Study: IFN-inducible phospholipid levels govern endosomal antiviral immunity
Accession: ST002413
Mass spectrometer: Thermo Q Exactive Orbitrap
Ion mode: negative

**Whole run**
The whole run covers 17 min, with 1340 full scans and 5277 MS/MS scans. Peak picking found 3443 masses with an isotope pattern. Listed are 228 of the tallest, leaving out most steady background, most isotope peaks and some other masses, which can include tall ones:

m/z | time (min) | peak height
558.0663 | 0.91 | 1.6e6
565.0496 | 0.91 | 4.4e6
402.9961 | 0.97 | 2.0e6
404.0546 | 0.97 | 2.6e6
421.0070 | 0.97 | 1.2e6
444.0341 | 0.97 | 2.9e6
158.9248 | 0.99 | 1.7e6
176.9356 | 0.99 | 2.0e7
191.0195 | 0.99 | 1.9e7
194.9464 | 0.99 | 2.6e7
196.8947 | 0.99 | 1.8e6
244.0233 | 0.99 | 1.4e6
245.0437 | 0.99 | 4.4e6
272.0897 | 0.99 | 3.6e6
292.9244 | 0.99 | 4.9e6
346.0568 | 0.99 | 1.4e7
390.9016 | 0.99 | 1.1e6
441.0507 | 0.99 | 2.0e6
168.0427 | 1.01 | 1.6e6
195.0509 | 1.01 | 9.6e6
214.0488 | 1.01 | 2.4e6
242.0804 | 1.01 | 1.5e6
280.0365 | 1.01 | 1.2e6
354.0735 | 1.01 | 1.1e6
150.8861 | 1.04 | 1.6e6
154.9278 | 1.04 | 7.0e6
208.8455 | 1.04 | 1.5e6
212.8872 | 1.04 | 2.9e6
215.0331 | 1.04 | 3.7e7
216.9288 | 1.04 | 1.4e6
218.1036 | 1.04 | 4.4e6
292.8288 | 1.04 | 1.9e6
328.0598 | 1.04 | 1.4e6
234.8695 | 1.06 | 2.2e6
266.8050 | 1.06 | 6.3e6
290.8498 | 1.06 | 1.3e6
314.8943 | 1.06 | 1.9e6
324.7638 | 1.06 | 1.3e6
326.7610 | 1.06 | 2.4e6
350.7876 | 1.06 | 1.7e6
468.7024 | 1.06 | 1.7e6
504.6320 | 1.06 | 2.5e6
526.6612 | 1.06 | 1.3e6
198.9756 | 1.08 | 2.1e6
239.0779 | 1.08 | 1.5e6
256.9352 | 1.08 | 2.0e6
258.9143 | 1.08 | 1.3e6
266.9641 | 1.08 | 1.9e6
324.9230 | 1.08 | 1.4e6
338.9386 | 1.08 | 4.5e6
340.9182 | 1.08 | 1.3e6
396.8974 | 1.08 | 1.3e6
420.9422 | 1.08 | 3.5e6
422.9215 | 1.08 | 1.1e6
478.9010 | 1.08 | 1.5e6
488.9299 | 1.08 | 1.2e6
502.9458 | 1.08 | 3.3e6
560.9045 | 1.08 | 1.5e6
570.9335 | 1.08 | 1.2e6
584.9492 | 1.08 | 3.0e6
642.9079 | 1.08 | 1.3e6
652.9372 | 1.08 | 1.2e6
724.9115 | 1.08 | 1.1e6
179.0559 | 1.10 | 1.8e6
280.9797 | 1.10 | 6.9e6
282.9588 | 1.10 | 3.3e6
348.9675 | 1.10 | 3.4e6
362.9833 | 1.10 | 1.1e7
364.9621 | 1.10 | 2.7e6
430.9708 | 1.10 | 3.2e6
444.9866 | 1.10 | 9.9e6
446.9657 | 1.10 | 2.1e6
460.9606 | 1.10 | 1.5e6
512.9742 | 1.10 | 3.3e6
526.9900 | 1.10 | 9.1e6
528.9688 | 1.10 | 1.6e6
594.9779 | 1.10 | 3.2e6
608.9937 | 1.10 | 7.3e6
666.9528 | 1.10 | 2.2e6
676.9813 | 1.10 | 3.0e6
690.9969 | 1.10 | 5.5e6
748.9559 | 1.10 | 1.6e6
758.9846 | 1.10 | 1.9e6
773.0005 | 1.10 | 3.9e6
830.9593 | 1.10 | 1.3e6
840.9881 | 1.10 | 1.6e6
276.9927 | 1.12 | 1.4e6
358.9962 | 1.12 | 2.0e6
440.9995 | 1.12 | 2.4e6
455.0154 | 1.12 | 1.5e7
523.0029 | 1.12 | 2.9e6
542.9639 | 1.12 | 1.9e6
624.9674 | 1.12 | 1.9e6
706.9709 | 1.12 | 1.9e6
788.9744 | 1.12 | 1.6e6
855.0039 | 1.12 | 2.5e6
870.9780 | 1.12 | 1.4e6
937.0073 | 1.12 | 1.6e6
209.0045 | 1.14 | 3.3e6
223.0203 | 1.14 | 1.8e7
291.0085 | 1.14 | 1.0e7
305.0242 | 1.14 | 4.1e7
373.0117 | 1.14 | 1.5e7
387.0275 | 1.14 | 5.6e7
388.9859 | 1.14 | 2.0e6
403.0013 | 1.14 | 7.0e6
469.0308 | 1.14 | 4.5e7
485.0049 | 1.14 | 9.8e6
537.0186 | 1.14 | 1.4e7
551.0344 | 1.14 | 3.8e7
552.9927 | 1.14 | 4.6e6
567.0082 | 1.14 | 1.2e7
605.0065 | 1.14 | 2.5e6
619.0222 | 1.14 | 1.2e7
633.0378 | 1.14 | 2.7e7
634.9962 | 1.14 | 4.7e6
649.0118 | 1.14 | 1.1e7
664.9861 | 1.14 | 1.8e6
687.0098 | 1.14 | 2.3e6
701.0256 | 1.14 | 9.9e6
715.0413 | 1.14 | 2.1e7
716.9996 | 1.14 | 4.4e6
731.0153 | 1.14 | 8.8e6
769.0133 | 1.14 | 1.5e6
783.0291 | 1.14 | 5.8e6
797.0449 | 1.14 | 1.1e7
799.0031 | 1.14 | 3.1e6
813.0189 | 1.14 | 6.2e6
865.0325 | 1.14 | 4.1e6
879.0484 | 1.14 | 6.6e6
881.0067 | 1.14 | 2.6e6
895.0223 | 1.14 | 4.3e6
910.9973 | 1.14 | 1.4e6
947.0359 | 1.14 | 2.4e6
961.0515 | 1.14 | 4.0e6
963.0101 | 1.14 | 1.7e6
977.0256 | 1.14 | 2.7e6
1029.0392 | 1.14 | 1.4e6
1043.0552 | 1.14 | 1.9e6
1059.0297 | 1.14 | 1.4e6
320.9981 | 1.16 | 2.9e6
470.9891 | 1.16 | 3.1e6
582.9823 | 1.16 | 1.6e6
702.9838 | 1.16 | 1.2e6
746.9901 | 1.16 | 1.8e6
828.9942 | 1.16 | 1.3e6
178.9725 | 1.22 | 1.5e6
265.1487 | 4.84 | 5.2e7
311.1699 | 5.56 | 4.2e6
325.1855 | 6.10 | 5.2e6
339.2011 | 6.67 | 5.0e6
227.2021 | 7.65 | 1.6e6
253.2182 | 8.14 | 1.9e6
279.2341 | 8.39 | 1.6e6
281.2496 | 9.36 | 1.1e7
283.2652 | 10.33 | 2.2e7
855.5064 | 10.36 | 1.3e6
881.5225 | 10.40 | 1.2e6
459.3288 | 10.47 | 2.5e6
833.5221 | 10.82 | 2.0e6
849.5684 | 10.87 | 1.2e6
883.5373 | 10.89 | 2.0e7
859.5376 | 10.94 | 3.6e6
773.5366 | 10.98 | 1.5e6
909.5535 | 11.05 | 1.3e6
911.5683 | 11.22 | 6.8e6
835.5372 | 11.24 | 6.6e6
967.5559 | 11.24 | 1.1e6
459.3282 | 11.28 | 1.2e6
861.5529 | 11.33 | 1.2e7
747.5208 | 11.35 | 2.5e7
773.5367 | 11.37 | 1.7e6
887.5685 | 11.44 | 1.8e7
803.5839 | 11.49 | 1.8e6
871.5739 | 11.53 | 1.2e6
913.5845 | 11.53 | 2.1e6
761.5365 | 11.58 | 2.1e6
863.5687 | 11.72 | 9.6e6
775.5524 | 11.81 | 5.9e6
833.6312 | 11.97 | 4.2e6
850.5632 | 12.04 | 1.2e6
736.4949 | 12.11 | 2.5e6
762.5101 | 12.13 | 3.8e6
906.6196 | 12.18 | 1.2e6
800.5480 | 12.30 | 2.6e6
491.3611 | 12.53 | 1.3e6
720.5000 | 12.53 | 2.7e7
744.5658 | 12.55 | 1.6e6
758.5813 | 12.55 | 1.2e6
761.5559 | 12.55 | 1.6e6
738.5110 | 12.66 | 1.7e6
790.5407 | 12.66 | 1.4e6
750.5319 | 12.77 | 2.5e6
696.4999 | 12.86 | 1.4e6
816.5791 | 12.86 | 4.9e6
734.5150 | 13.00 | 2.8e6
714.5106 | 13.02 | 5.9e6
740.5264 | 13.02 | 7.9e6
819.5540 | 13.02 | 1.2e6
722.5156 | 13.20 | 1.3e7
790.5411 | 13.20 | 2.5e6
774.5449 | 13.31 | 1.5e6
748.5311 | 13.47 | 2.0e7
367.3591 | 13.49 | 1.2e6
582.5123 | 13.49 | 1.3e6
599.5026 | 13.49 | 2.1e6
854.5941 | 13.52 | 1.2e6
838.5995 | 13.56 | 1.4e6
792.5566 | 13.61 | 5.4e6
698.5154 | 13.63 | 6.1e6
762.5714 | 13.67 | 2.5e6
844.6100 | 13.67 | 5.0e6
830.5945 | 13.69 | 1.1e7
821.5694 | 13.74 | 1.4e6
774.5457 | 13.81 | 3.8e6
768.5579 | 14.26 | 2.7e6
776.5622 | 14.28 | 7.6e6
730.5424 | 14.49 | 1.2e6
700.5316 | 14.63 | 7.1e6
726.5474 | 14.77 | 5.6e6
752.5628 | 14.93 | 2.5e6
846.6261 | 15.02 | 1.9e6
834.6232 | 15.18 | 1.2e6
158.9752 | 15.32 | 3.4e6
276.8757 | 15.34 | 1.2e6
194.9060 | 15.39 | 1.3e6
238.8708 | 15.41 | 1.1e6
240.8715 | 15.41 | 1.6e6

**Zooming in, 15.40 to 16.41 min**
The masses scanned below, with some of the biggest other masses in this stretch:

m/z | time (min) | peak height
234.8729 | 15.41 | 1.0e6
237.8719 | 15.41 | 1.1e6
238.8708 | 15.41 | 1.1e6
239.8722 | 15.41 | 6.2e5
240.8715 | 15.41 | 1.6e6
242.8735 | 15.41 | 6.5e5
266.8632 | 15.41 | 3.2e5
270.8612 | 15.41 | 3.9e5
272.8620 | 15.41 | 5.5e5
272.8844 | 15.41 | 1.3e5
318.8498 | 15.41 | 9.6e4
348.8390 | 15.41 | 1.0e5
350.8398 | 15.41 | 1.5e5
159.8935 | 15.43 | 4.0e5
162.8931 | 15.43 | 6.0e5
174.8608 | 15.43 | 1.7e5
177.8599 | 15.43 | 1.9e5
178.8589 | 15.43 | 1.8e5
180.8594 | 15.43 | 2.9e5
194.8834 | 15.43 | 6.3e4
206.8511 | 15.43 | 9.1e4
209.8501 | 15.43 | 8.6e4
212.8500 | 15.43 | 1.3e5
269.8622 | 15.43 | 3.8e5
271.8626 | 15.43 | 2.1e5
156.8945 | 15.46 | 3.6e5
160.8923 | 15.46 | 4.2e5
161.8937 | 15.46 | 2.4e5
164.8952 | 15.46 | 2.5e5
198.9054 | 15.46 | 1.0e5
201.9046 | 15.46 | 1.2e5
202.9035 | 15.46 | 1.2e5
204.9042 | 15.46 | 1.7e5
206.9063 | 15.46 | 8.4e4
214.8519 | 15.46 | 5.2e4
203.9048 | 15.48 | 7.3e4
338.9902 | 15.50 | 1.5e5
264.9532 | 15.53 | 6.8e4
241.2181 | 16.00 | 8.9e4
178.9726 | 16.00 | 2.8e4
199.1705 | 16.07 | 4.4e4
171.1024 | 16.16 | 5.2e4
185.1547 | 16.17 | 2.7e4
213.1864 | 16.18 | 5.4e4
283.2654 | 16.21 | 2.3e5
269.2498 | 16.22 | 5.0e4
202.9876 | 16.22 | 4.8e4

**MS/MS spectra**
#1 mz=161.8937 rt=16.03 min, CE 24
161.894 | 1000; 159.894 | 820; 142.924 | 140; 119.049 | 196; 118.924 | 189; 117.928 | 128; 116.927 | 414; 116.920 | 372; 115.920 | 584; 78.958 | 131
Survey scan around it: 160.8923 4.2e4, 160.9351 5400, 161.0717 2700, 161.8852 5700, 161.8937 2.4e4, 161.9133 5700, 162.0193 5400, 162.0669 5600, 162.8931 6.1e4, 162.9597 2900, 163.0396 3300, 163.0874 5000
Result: Reads as inorganic or metal-containing ion. Confidence 0.80. The spectrum may be mixed.

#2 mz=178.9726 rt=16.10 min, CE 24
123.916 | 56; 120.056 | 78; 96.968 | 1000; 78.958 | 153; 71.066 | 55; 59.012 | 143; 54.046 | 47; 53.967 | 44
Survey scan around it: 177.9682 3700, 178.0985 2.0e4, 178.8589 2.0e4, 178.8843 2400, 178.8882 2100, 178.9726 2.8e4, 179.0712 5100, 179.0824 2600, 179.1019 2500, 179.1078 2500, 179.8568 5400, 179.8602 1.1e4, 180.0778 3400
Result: Reads as salt cluster ion (C2H5O6PNa-). Confidence 0.96. The spectrum may be mixed.

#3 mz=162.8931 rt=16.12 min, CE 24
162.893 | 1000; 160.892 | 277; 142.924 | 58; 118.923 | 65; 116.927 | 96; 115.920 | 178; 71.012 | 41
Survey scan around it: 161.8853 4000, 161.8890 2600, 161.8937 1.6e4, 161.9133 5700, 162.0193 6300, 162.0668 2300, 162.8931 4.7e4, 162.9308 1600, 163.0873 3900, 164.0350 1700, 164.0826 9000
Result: Reads as inorganic or metal-containing ion. Confidence 0.80.

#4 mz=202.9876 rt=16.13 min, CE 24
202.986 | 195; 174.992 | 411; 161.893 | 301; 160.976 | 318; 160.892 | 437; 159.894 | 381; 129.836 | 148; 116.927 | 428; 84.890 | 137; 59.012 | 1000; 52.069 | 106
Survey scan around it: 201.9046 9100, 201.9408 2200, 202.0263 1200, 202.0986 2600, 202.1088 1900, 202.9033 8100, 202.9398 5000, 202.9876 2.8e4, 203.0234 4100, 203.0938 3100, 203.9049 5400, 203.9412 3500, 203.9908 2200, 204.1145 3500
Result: Losses from the precursor: CO to 174.992, C2H2O to 160.976.

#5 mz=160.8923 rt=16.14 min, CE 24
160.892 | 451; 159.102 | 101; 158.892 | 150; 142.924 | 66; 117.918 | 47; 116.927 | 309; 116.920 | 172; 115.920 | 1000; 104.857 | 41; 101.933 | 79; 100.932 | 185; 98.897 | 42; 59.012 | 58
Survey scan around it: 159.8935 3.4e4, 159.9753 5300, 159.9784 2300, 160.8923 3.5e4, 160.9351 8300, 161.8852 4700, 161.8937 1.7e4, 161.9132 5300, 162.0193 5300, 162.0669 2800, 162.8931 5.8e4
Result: Reads as inorganic or metal-containing ion. Confidence 0.80.

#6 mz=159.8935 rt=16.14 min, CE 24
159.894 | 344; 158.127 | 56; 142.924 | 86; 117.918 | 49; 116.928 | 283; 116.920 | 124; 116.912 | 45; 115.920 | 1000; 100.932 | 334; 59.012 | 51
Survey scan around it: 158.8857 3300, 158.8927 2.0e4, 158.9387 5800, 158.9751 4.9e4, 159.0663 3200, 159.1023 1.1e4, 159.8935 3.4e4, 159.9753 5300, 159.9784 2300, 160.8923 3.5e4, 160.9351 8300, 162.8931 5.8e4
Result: Reads as inorganic or metal-containing ion. Confidence 0.80.

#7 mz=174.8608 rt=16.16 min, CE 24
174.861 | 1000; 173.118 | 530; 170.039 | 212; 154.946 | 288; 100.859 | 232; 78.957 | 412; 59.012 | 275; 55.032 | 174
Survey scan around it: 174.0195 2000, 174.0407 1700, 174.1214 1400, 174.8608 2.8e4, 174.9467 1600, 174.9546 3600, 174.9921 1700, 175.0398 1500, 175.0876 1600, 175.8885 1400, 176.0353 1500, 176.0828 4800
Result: Reads as inorganic or metal-containing ion. A better scan would help confirm this. Confidence 0.78.

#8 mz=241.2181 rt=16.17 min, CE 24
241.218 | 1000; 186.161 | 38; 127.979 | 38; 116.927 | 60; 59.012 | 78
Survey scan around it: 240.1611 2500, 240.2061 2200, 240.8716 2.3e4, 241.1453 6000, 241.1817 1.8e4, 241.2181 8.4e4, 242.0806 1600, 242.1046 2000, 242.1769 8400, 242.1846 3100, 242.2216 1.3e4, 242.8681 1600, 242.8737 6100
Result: Ion formula probably C15H29O2-.

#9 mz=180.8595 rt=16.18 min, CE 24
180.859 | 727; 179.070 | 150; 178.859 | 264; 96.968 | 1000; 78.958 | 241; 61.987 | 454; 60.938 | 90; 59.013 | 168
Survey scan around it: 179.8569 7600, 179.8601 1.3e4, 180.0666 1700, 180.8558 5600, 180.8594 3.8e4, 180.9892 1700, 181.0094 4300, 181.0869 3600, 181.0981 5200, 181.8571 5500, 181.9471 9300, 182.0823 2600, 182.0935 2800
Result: Reads as inorganic or metal-containing ion. Confidence 0.80.

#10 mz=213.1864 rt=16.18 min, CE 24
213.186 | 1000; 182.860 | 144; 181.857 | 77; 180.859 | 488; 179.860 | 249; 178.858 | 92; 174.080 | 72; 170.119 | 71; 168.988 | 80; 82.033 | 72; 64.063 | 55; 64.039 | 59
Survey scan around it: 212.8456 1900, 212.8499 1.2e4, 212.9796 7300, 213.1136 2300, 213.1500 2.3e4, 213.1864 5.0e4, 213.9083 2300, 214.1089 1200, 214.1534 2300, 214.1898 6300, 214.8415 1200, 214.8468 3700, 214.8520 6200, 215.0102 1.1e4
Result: Reads as inorganic or metal-containing ion. Confidence 0.80.

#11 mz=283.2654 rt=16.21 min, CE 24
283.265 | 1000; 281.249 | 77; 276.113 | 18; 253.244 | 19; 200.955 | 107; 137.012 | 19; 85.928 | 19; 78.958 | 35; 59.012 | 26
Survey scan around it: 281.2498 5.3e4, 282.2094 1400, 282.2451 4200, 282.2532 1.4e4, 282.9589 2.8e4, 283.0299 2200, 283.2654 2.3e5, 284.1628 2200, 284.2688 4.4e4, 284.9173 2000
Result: Likely formula C18H36O2 ([M-H]-, ion C18H35O2-).

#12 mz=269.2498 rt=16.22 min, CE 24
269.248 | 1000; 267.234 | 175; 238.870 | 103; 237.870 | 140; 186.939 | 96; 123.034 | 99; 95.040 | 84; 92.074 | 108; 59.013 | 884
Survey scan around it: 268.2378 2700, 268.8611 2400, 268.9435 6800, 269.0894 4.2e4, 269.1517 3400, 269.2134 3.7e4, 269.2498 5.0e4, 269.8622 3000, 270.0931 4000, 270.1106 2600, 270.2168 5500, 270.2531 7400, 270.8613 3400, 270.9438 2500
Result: Likely formula C17H34O2 ([M-H]-, ion C17H33O2-). The spectrum may be mixed.

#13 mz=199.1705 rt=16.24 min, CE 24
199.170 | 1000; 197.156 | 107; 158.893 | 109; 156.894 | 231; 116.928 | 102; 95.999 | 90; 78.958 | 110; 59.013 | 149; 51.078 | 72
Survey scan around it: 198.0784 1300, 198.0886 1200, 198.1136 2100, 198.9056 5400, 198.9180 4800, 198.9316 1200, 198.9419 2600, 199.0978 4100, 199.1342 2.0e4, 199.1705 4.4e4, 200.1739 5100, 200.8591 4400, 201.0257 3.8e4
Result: Ion formula probably C12H23O2-. A better scan would help confirm this.

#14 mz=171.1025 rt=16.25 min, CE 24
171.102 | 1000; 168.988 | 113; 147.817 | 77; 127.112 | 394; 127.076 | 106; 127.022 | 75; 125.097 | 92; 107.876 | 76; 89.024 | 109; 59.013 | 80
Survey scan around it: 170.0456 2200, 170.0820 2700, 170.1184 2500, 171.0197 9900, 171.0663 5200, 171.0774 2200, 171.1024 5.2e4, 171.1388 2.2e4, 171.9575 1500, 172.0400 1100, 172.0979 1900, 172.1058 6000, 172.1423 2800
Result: Losses from the precursor: CO2 to 127.112, CH2O2 to 125.097.

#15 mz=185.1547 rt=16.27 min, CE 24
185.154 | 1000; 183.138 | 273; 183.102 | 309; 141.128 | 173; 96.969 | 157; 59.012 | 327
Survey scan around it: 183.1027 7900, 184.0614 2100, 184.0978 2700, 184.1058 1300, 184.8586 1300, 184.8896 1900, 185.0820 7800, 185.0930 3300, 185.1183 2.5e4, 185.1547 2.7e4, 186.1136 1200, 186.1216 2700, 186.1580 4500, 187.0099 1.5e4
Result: Ion formula probably C11H21O2-. The spectrum may be mixed.

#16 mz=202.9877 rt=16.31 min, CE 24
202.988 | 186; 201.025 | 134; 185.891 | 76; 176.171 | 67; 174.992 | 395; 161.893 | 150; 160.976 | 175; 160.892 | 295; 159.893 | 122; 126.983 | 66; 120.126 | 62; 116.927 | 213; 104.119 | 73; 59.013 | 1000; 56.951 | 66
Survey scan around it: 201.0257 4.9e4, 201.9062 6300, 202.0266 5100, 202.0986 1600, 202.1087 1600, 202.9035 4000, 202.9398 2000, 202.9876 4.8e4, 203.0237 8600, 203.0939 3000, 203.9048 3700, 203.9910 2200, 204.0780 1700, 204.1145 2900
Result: Losses from the precursor: CO to 174.992, C2H2O to 160.976.

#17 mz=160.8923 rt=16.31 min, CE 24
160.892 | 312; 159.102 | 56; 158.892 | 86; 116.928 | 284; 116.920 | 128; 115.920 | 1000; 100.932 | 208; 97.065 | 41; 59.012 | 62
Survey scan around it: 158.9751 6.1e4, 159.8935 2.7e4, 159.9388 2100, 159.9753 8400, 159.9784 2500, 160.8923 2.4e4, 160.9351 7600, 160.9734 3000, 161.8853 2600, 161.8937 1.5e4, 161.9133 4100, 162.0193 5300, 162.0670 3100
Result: Reads as inorganic or metal-containing ion. Confidence 0.80.

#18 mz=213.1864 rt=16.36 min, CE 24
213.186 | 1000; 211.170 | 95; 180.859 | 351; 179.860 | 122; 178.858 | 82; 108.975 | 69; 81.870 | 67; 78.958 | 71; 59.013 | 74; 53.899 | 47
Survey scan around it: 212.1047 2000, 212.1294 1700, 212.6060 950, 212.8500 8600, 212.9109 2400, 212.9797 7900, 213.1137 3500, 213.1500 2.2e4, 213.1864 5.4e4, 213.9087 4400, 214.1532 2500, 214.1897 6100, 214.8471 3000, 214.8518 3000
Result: Ion formula probably C13H25O2-. A better scan would help confirm this.

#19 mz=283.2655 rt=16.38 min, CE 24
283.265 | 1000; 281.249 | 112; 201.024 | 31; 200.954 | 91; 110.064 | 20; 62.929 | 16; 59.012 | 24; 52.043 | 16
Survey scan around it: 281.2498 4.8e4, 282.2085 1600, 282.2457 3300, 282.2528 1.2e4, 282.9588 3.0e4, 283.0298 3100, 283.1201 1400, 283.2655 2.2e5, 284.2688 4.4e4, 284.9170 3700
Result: Likely formula C18H36O2 ([M-H]-, ion C18H35O2-).

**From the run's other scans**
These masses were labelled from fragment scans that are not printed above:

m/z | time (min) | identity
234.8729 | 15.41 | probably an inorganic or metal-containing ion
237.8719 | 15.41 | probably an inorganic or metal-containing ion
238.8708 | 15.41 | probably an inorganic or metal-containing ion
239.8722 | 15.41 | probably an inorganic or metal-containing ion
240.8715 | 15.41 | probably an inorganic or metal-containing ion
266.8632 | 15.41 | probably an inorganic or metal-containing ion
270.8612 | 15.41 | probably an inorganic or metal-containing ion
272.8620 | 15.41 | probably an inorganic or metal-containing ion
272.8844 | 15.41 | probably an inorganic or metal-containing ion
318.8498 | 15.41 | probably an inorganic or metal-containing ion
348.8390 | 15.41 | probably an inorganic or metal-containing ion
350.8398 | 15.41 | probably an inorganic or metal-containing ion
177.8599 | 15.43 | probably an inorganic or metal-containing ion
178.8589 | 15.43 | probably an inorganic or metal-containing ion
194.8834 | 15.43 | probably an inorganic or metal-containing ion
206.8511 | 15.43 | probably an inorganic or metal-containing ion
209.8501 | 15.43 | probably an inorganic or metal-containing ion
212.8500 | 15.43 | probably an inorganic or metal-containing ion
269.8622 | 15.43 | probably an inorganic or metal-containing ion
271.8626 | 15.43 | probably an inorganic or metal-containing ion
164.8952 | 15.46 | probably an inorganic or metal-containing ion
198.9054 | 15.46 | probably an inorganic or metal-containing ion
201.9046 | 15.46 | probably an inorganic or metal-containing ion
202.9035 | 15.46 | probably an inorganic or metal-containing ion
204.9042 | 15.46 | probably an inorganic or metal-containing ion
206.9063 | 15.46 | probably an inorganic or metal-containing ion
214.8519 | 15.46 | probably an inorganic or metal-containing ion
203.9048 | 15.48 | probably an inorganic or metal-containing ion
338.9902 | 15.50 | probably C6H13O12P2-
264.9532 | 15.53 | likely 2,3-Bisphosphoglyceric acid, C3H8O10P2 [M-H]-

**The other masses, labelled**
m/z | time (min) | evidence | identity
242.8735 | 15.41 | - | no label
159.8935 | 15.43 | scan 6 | probably an inorganic or metal-containing ion
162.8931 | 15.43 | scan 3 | probably an inorganic or metal-containing ion
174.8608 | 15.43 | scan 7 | probably an inorganic or metal-containing ion
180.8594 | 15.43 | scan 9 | probably an inorganic or metal-containing ion
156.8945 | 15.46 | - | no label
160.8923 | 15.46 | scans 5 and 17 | probably an inorganic or metal-containing ion
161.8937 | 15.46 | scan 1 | probably an inorganic or metal-containing ion
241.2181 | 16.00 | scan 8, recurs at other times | tentatively C15H29O2- (perhaps background, or a peak's tail)
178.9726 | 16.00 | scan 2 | probably a salt cluster ion
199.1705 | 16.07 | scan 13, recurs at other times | tentatively C12H23O2- (perhaps background, or a peak's tail)
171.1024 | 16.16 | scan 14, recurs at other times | no label (perhaps background, or a peak's tail)
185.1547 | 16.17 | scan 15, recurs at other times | tentatively C11H21O2- (the spectrum may be mixed) (perhaps background, or a peak's tail)
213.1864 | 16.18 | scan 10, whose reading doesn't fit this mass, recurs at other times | no label (perhaps background, or a peak's tail)
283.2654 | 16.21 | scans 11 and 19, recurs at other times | probably C18H36O2 [M-H]- (perhaps background, or a peak's tail)
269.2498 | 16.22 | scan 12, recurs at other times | probably C17H34O2 [M-H]- (the spectrum may be mixed) (perhaps background, or a peak's tail)
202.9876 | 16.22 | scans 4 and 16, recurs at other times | no label (perhaps background, or a peak's tail)